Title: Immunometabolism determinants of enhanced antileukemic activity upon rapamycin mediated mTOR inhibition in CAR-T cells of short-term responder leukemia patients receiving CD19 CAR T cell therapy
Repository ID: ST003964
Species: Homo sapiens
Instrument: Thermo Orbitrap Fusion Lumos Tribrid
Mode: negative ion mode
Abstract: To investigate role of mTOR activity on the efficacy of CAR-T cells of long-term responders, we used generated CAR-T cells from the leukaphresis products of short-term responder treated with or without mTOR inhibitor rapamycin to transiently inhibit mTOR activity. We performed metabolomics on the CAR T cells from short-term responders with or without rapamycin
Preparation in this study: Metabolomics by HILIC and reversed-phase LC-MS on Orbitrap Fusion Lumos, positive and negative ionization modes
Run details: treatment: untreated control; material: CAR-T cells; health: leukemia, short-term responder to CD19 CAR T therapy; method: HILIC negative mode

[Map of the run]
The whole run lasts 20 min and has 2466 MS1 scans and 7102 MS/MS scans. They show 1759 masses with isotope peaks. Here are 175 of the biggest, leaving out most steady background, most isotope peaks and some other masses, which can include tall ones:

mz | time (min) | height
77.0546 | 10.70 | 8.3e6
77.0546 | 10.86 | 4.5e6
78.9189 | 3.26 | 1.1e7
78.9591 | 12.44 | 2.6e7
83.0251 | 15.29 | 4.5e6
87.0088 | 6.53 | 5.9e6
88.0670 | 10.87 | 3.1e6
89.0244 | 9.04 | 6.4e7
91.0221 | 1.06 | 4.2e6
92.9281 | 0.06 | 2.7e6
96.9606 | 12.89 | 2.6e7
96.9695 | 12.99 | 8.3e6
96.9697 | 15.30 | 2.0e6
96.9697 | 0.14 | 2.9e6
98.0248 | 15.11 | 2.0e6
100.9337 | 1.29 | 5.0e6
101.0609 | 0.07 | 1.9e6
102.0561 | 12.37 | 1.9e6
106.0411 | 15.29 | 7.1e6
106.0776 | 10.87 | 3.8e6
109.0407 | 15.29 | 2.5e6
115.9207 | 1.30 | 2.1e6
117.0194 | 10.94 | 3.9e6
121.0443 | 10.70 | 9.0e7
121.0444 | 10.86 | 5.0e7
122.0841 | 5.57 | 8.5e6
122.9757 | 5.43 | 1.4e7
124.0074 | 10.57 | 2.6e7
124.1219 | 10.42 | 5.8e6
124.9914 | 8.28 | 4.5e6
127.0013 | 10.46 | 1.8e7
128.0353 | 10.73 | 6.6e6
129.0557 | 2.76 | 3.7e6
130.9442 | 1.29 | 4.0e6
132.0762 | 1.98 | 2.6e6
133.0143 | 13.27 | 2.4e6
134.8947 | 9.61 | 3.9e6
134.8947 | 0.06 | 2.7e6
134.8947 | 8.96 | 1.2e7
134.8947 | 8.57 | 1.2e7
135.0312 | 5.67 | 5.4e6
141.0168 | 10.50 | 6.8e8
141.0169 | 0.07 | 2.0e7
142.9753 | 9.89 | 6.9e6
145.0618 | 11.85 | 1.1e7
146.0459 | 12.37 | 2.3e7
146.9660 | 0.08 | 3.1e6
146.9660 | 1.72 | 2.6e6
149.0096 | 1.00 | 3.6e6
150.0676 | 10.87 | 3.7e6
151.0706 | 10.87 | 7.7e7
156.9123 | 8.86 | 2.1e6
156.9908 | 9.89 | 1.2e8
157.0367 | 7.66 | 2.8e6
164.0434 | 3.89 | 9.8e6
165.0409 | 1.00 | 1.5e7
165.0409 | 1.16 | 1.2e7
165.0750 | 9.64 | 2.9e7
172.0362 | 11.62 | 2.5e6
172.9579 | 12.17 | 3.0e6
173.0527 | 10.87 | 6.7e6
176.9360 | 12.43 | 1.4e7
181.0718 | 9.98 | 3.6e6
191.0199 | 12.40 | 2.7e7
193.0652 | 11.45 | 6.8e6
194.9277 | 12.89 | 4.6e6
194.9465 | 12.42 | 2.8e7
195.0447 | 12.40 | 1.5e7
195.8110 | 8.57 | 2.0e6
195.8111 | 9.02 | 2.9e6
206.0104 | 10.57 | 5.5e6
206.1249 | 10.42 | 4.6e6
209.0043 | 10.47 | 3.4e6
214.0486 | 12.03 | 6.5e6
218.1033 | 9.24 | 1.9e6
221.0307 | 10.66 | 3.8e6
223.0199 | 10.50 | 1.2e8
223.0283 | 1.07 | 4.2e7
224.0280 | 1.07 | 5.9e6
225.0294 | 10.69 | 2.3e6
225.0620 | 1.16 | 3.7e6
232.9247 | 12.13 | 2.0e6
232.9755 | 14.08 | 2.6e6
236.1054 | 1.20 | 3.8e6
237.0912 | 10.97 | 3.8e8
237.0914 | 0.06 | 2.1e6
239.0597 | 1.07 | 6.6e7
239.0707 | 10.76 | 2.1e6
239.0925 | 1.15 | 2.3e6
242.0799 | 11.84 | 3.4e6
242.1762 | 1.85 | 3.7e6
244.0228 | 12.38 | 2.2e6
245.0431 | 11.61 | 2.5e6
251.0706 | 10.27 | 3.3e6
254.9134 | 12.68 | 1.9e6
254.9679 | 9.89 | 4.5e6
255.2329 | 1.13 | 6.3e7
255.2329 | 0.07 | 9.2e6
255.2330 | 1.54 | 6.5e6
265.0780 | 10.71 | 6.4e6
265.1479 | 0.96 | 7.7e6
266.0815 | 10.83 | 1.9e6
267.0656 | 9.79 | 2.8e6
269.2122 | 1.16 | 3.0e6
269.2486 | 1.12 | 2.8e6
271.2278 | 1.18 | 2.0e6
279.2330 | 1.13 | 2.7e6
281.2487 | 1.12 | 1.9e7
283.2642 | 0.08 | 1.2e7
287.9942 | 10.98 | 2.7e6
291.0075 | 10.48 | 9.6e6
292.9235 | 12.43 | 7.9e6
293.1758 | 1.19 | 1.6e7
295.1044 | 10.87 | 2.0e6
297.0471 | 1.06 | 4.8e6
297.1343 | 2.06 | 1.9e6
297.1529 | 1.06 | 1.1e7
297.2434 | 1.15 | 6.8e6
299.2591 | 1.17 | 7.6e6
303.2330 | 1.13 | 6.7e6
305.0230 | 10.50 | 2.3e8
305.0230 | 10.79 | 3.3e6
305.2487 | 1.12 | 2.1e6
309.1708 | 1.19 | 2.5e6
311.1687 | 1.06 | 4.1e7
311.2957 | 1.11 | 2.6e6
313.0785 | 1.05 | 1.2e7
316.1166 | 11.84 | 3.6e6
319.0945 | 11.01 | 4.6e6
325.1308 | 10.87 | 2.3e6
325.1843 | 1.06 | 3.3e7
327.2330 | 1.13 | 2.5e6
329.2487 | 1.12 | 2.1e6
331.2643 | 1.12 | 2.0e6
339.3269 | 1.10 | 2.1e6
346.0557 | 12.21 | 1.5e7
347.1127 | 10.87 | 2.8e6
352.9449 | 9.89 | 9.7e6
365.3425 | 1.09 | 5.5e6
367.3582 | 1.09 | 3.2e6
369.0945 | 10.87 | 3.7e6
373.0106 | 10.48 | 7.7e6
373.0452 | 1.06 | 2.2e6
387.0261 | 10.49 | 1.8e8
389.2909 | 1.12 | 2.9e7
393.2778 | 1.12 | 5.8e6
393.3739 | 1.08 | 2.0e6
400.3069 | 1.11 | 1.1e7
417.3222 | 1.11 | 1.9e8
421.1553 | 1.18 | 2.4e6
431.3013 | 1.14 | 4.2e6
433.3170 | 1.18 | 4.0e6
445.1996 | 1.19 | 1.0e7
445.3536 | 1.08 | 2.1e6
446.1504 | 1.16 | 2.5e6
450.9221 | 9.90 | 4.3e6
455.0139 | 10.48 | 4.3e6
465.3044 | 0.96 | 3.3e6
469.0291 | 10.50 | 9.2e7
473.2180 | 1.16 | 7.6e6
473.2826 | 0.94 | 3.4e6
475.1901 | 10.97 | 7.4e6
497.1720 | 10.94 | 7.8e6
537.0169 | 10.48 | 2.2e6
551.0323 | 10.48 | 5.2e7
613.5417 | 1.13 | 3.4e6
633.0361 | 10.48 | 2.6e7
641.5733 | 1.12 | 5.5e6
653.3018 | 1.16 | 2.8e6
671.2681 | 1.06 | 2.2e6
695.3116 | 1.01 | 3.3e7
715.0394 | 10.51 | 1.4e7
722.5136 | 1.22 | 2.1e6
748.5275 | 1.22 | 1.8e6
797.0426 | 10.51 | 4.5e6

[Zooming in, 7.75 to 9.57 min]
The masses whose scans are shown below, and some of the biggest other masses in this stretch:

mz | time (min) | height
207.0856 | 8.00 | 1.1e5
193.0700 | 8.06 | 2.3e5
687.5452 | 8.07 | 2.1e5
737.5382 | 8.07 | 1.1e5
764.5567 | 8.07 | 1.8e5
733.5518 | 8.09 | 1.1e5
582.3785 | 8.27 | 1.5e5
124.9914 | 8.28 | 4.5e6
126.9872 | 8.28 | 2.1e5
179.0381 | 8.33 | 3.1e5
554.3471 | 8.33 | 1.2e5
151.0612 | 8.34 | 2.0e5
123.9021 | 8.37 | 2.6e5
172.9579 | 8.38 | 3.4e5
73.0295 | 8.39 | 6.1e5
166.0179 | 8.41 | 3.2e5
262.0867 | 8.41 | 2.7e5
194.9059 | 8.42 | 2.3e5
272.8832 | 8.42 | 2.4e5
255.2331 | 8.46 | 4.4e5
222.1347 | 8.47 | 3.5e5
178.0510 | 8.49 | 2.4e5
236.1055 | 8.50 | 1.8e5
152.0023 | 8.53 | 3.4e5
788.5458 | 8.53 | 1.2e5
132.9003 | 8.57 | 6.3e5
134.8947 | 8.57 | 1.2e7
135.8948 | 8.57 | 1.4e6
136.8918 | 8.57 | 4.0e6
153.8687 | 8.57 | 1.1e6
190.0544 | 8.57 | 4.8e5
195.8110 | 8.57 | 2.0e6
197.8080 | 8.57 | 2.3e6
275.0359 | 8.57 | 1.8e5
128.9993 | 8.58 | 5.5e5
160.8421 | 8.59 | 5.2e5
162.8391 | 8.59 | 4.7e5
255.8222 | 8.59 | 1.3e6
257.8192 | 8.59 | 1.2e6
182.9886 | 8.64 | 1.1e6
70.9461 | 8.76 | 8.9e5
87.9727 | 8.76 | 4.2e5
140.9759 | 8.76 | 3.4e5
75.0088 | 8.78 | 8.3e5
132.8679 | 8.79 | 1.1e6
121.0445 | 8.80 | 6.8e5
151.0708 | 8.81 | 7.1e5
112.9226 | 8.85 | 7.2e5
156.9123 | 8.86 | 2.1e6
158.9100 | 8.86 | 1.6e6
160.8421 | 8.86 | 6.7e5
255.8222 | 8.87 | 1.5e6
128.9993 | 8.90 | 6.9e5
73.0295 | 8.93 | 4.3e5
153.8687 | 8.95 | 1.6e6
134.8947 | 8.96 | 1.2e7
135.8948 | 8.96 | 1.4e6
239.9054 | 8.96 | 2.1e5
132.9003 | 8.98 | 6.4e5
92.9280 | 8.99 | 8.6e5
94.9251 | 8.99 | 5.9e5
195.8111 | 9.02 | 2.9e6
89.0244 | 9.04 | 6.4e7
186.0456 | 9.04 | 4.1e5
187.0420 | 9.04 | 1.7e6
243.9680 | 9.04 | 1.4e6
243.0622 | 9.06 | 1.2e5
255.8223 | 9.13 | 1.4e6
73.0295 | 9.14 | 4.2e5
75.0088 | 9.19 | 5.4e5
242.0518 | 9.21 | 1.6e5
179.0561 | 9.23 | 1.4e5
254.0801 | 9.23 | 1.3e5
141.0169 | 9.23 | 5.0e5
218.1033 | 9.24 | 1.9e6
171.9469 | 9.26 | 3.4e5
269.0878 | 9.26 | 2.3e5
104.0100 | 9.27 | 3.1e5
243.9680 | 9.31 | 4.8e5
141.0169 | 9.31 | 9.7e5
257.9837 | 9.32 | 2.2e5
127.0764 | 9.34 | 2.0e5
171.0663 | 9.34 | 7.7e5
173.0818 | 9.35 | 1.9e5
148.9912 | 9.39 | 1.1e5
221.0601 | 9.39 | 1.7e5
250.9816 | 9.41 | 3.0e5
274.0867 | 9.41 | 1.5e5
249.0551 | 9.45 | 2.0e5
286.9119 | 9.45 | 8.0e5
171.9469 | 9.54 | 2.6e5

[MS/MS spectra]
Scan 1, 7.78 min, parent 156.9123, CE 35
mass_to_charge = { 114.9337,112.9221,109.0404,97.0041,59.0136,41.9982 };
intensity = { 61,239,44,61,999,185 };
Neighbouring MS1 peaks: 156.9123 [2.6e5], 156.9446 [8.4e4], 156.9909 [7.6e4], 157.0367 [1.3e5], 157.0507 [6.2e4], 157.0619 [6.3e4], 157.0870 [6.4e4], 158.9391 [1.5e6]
Unknown. The spectrum may be mixed.

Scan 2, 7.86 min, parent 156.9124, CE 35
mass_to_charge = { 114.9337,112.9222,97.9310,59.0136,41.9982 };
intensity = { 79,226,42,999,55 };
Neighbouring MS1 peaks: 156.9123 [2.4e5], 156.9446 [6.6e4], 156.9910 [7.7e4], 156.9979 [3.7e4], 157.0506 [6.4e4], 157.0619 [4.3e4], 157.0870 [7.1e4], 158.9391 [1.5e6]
No annotation. The spectrum may be mixed.

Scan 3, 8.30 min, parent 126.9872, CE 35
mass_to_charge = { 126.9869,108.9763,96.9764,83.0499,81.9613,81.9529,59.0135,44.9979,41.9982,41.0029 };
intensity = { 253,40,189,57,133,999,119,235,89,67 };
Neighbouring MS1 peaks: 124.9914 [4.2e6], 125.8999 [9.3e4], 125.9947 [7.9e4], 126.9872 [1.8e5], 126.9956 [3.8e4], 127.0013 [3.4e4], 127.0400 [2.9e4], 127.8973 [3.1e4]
Losses from the precursor: CH2O to 96.9764. Fragments with one fitting formula: 41.0029 C2HO-.

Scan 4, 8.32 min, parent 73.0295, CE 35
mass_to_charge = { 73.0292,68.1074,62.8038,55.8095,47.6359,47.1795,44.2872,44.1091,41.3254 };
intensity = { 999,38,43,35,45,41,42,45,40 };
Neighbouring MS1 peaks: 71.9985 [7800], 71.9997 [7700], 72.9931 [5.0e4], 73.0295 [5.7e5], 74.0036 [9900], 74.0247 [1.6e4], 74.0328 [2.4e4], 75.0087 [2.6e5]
Ion formula C3H5O2-; adduct and structure open. A better scan would help confirm this.

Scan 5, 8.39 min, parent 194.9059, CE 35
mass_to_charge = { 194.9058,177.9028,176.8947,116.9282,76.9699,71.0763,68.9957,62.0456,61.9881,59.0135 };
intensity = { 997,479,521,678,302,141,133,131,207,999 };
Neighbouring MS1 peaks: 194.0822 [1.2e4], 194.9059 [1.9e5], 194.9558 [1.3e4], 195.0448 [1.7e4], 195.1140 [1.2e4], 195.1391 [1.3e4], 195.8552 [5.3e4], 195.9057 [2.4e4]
Likely inorganic or metal-containing ion. A better scan would help confirm this. (p = 0.78)

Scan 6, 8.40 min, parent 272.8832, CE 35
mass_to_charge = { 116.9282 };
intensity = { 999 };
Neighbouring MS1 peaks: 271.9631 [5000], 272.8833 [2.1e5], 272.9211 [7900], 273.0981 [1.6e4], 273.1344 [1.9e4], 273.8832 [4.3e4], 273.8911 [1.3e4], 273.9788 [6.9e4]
Likely inorganic or metal-containing ion. A better scan would help confirm this. (p = 0.78)

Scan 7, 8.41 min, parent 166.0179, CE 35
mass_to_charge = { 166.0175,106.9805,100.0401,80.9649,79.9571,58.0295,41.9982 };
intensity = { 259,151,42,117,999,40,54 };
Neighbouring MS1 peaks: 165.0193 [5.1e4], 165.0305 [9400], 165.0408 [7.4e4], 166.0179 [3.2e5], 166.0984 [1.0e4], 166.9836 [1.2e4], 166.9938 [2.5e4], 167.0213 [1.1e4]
Fragment formulas: 106.9805 C2H3O3S-, 100.0401 C4H6NO2-, 80.9649 HO3S-, 58.0295 C2H4NO-, 41.9982 CNO-. [M-H]- of C4H9NO4S, probably N-Acetyltaurine, CC(=O)NCCS(=O)(=O)O. (p = 0.72).
Ranked candidates for C4H9NO4S [M-H]-:
- N-Acetyltaurine, CC(=O)NCCS(=O)(=O)O (72%)
- not listed (28%)

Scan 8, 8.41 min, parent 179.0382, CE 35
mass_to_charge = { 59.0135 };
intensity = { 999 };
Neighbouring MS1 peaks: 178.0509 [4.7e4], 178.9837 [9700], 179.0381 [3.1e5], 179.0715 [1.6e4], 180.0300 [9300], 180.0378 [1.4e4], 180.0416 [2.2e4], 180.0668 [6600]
Tentative composition C6H11O4S-. (p = 0.54)

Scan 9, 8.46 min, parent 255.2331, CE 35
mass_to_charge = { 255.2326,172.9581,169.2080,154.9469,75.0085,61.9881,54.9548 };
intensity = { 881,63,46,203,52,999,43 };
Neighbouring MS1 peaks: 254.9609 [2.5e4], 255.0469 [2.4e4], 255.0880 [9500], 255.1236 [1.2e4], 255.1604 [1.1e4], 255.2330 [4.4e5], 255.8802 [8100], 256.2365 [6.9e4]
Ion formula C16H31O2-; adduct and structure open. Much of the strong signal is not assigned to this ion.

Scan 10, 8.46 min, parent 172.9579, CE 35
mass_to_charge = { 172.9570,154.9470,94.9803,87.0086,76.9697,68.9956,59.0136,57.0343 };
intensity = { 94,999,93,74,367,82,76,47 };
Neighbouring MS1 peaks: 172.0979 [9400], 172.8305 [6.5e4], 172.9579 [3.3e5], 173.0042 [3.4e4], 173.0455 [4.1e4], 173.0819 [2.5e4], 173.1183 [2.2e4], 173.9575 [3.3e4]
Likely inorganic or metal-containing ion. (p = 0.80)

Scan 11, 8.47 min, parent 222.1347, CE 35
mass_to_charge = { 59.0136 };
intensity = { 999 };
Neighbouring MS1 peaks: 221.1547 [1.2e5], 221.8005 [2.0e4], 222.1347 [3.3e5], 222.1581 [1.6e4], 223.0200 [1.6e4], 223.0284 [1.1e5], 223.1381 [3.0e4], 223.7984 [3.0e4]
Tentative composition C9H20NO5-. (p = 0.89)

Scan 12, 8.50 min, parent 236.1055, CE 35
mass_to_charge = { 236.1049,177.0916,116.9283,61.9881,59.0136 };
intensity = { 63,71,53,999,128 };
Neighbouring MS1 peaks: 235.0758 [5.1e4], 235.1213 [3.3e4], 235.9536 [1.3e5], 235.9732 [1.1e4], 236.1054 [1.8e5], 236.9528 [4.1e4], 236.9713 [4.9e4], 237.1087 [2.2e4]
Formula candidates: C9H19NO4P- 0.20. Fragments with one fitting formula: 59.0136 C2H3O2-.

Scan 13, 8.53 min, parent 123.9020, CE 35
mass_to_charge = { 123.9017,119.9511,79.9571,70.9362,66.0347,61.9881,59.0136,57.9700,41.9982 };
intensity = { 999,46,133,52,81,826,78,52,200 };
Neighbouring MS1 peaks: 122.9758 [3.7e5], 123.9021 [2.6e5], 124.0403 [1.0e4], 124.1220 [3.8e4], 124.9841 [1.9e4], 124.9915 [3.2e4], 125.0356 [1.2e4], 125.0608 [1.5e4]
No annotation.

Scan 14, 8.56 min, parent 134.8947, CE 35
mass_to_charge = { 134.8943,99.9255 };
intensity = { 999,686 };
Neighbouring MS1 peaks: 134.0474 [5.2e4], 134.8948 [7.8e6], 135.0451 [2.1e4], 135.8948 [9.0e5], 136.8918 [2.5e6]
Likely inorganic or metal-containing ion. A better scan would help confirm this. (p = 0.77)

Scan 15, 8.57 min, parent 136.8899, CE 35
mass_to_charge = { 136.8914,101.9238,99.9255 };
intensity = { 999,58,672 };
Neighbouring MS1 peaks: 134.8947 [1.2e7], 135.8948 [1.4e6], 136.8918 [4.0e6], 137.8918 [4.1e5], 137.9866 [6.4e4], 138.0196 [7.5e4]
Likely inorganic or metal-containing ion. (p = 0.80)

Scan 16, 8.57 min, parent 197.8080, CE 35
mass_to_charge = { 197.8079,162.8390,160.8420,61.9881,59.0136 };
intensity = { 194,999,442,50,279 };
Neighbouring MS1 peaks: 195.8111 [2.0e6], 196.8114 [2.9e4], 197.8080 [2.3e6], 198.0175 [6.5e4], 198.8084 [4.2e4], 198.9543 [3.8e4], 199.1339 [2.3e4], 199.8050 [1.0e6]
Likely inorganic or metal-containing ion. (p = 0.80)

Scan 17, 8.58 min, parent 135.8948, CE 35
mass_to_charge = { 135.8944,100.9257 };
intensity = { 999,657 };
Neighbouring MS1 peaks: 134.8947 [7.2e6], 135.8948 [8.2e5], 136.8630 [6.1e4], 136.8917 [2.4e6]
Likely inorganic or metal-containing ion. (p = 0.80)

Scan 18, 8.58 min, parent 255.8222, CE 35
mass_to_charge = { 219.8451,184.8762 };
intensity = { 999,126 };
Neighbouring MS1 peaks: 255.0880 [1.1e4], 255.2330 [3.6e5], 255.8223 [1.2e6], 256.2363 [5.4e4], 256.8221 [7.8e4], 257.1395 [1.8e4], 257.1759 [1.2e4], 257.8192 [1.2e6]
Likely inorganic or metal-containing ion. (p = 0.80)

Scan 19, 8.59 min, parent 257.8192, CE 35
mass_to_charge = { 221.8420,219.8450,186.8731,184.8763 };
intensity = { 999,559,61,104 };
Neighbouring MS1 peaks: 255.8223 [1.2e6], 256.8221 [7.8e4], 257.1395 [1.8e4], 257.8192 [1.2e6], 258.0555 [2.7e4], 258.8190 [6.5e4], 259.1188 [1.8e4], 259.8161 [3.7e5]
Likely inorganic or metal-containing ion. (p = 0.80)

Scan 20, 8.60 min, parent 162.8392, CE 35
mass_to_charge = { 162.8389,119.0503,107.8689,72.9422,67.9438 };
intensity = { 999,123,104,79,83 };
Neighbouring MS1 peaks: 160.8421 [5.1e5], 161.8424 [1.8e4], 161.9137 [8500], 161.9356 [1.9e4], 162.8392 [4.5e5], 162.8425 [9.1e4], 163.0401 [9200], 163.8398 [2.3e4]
Likely inorganic or metal-containing ion. (p = 0.65)

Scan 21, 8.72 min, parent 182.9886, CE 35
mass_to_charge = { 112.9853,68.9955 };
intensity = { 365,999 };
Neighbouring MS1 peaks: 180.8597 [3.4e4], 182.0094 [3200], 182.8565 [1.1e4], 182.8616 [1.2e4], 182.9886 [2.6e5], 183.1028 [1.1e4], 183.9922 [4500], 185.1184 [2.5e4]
Assigned ions: 112.9853 C2F3O2-, 68.9955 CF3-. Ion formula C3HF6O2-; adduct and structure open. (p = 0.95) Likely class: Organooxygen compounds.

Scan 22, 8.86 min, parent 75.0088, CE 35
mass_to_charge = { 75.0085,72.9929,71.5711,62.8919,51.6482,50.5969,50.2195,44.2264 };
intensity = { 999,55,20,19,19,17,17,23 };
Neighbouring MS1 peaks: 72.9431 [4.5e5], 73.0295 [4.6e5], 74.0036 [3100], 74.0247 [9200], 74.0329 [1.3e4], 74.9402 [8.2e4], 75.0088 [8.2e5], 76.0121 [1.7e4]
Ion formula C2H3O3-; adduct and structure open. A better scan would help confirm this.

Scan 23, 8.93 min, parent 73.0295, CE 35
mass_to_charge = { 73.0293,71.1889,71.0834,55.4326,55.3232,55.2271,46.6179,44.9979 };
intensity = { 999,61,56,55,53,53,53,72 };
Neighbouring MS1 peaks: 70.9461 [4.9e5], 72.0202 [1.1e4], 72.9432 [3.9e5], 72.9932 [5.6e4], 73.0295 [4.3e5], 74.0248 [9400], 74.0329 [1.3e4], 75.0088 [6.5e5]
Ion formula C3H5O2-; adduct and structure open. A better scan would help confirm this. The spectrum may be mixed.

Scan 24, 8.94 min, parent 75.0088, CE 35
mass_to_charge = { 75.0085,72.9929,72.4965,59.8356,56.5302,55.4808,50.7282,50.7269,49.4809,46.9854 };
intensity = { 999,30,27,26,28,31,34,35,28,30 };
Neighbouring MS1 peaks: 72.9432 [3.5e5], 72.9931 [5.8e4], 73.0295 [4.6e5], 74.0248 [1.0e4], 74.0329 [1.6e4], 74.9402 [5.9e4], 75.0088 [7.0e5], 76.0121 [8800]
Likely formula C2H4O3 ([M-H]-, ion C2H3O3-).

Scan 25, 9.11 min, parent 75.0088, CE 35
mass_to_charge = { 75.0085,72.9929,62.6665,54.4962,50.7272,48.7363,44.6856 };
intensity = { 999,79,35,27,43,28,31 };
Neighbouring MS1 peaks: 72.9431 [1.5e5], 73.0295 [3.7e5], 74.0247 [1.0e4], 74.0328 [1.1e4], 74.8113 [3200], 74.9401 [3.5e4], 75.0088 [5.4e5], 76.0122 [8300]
Ion formula C2H3O3-; adduct and structure open. A better scan would help confirm this.

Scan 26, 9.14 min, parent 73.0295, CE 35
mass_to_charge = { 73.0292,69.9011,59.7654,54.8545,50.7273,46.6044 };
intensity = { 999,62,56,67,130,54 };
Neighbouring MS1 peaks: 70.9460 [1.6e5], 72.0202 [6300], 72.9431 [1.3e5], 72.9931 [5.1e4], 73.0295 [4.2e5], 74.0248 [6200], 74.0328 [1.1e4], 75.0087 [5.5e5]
Ion formula C3H5O2-; adduct and structure open. A better scan would help confirm this.

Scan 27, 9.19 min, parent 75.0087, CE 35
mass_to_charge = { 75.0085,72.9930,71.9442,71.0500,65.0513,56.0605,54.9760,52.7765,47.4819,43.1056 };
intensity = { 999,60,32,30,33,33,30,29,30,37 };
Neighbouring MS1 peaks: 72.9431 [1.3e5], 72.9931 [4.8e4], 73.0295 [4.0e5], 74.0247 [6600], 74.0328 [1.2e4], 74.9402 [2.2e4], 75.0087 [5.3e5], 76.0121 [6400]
Ion formula C2H3O3-; adduct and structure open.

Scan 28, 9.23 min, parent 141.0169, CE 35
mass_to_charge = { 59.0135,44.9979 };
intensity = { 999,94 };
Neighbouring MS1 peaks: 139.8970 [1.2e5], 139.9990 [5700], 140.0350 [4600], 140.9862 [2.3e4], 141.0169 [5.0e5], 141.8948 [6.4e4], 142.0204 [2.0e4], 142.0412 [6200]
Probably not a sample metabolite as such: salt cluster ion, C4H6O4Na-. (p = 0.97)

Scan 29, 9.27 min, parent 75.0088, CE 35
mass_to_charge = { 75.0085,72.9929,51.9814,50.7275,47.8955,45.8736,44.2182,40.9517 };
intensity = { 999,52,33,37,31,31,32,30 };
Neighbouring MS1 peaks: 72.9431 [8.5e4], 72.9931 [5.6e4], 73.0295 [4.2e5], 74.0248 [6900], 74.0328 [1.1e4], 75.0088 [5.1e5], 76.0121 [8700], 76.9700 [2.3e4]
Likely formula C2H4O3 ([M-H]-, ion C2H3O3-).

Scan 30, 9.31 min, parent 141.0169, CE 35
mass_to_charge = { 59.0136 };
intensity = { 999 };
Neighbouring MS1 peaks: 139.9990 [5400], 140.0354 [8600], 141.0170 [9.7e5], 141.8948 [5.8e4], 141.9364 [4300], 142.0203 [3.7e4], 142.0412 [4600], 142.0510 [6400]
Probably not a sample metabolite as such: salt cluster ion, C4H6O4Na-. (p = 0.97)

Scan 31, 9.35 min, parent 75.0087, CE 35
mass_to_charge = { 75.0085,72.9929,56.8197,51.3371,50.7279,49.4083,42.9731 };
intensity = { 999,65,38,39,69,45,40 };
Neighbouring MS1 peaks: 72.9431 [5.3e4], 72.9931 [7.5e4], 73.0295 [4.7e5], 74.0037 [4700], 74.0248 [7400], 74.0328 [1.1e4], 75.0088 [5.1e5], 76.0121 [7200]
Ion formula C2H3O3-; adduct and structure open. A better scan would help confirm this.

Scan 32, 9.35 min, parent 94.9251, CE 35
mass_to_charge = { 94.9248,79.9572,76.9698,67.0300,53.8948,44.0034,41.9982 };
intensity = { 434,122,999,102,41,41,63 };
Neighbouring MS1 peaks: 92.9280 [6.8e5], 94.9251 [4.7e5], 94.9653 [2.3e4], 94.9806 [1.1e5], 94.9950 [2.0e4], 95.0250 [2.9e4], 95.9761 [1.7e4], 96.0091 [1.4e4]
Likely inorganic or metal-containing ion. (p = 0.80)

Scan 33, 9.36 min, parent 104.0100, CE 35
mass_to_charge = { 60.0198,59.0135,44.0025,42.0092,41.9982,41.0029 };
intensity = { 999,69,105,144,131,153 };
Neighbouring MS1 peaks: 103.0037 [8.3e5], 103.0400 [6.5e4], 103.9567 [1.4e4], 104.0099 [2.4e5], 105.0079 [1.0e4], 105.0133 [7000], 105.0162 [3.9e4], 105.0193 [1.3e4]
Losses from the precursor: CO2 to 60.0198. Fragments with one fitting formula: 59.0135 C2H3O2-, 41.0029 C2HO-.

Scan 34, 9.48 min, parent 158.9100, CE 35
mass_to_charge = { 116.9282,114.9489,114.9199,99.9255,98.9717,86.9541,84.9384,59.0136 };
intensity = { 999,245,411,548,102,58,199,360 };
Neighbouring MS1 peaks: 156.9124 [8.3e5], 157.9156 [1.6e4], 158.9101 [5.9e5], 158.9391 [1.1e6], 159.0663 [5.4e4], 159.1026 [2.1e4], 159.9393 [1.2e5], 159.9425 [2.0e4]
Likely inorganic or metal-containing ion. (p = 0.80) The spectrum may be mixed.

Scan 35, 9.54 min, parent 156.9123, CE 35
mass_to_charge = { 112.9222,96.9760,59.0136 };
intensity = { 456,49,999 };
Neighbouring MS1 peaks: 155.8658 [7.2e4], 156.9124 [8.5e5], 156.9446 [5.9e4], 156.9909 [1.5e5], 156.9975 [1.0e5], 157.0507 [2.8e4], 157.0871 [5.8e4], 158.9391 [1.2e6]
Losses from the precursor: CO2 to 112.9222.

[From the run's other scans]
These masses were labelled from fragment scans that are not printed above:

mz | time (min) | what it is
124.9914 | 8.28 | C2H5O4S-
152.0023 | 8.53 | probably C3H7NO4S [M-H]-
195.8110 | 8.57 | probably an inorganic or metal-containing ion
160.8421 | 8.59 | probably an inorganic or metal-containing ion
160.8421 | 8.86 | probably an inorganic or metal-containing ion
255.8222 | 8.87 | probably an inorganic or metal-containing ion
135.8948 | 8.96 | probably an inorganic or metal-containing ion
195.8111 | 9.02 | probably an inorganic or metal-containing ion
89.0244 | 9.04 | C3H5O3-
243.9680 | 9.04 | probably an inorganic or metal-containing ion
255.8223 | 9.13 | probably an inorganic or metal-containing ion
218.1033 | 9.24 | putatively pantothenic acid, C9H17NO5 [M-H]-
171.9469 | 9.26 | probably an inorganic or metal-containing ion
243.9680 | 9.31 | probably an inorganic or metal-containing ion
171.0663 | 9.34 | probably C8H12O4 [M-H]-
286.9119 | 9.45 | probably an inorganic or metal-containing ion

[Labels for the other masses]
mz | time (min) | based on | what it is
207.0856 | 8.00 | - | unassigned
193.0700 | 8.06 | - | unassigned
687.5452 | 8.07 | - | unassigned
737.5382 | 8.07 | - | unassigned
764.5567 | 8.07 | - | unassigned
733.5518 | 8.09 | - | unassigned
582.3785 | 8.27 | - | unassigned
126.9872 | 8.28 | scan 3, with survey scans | probably an isotope peak of 124.9914
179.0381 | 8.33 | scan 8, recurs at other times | tentatively C6H11O4S- (perhaps background, or a peak's tail)
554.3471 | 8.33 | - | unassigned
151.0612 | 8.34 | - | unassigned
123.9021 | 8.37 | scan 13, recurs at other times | unassigned (perhaps background, or a peak's tail)
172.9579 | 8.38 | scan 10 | probably an inorganic or metal-containing ion
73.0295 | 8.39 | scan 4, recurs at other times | probably C3H5O2- (perhaps background, or a peak's tail)
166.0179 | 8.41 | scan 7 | likely N-Acetyltaurine, C4H9NO4S [M-H]-
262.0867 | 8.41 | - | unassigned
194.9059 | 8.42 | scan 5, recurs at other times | probably an inorganic or metal-containing ion (perhaps background, or a peak's tail)
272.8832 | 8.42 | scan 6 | probably an inorganic or metal-containing ion
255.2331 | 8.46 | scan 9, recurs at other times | probably C16H31O2- (the spectrum may be mixed) (perhaps background, or a peak's tail)
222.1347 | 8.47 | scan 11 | tentatively C9H20NO5-
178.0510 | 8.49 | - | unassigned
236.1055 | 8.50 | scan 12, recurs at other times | unassigned (perhaps background, or a peak's tail)
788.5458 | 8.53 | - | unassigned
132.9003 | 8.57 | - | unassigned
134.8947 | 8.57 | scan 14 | probably an inorganic or metal-containing ion
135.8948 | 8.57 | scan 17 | probably an inorganic or metal-containing ion
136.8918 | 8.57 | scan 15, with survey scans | probably an isotope peak of 134.8947
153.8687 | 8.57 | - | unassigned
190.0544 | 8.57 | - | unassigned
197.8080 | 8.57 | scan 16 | probably an inorganic or metal-containing ion
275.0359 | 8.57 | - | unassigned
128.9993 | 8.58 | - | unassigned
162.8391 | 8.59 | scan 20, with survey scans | probably an isotope peak of 160.8421
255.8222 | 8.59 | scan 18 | probably an inorganic or metal-containing ion
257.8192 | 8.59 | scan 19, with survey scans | probably an isotope peak of 255.8222
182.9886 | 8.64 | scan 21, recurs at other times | C3HF6O2- (perhaps background, or a peak's tail)
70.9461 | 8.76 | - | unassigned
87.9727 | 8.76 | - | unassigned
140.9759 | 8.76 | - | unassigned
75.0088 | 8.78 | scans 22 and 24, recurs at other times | probably C2H4O3 [M-H]- (perhaps background, or a peak's tail)
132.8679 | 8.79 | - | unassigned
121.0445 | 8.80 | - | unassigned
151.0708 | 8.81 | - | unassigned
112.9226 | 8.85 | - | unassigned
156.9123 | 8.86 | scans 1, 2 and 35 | unassigned
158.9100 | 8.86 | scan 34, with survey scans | probably an isotope peak of 156.9123
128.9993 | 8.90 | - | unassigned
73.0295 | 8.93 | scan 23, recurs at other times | probably C3H5O2- (the spectrum may be mixed) (perhaps background, or a peak's tail)
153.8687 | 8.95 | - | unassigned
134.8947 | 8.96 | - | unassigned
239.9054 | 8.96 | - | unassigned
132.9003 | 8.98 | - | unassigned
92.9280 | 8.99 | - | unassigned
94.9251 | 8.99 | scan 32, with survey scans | probably an isotope peak of 92.9280
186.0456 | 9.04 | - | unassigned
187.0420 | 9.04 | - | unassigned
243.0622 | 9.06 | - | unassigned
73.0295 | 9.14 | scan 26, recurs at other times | probably C3H5O2- (perhaps background, or a peak's tail)
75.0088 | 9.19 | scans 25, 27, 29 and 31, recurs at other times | probably C2H4O3 [M-H]- (perhaps background, or a peak's tail)
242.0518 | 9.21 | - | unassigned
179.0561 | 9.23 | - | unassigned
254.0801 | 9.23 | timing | probably [M+Cl]- of the molecule that gives 218.1033 (putatively pantothenic acid)
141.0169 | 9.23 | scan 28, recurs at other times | probably a salt cluster ion (perhaps background, or a peak's tail)
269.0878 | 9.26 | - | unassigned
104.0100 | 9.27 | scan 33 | unassigned
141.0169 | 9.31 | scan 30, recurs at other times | probably a salt cluster ion (perhaps background, or a peak's tail)
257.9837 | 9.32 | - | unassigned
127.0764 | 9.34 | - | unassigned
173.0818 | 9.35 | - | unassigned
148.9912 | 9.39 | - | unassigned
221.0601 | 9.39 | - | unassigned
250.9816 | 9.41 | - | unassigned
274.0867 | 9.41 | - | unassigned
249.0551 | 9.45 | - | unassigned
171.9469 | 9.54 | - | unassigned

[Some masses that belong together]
- At 9.24 min, 2 masses probably come from one molecule, putatively pantothenic acid (C9H17NO5): 218.1033 [M-H]- and 254.0801 [M+Cl]-.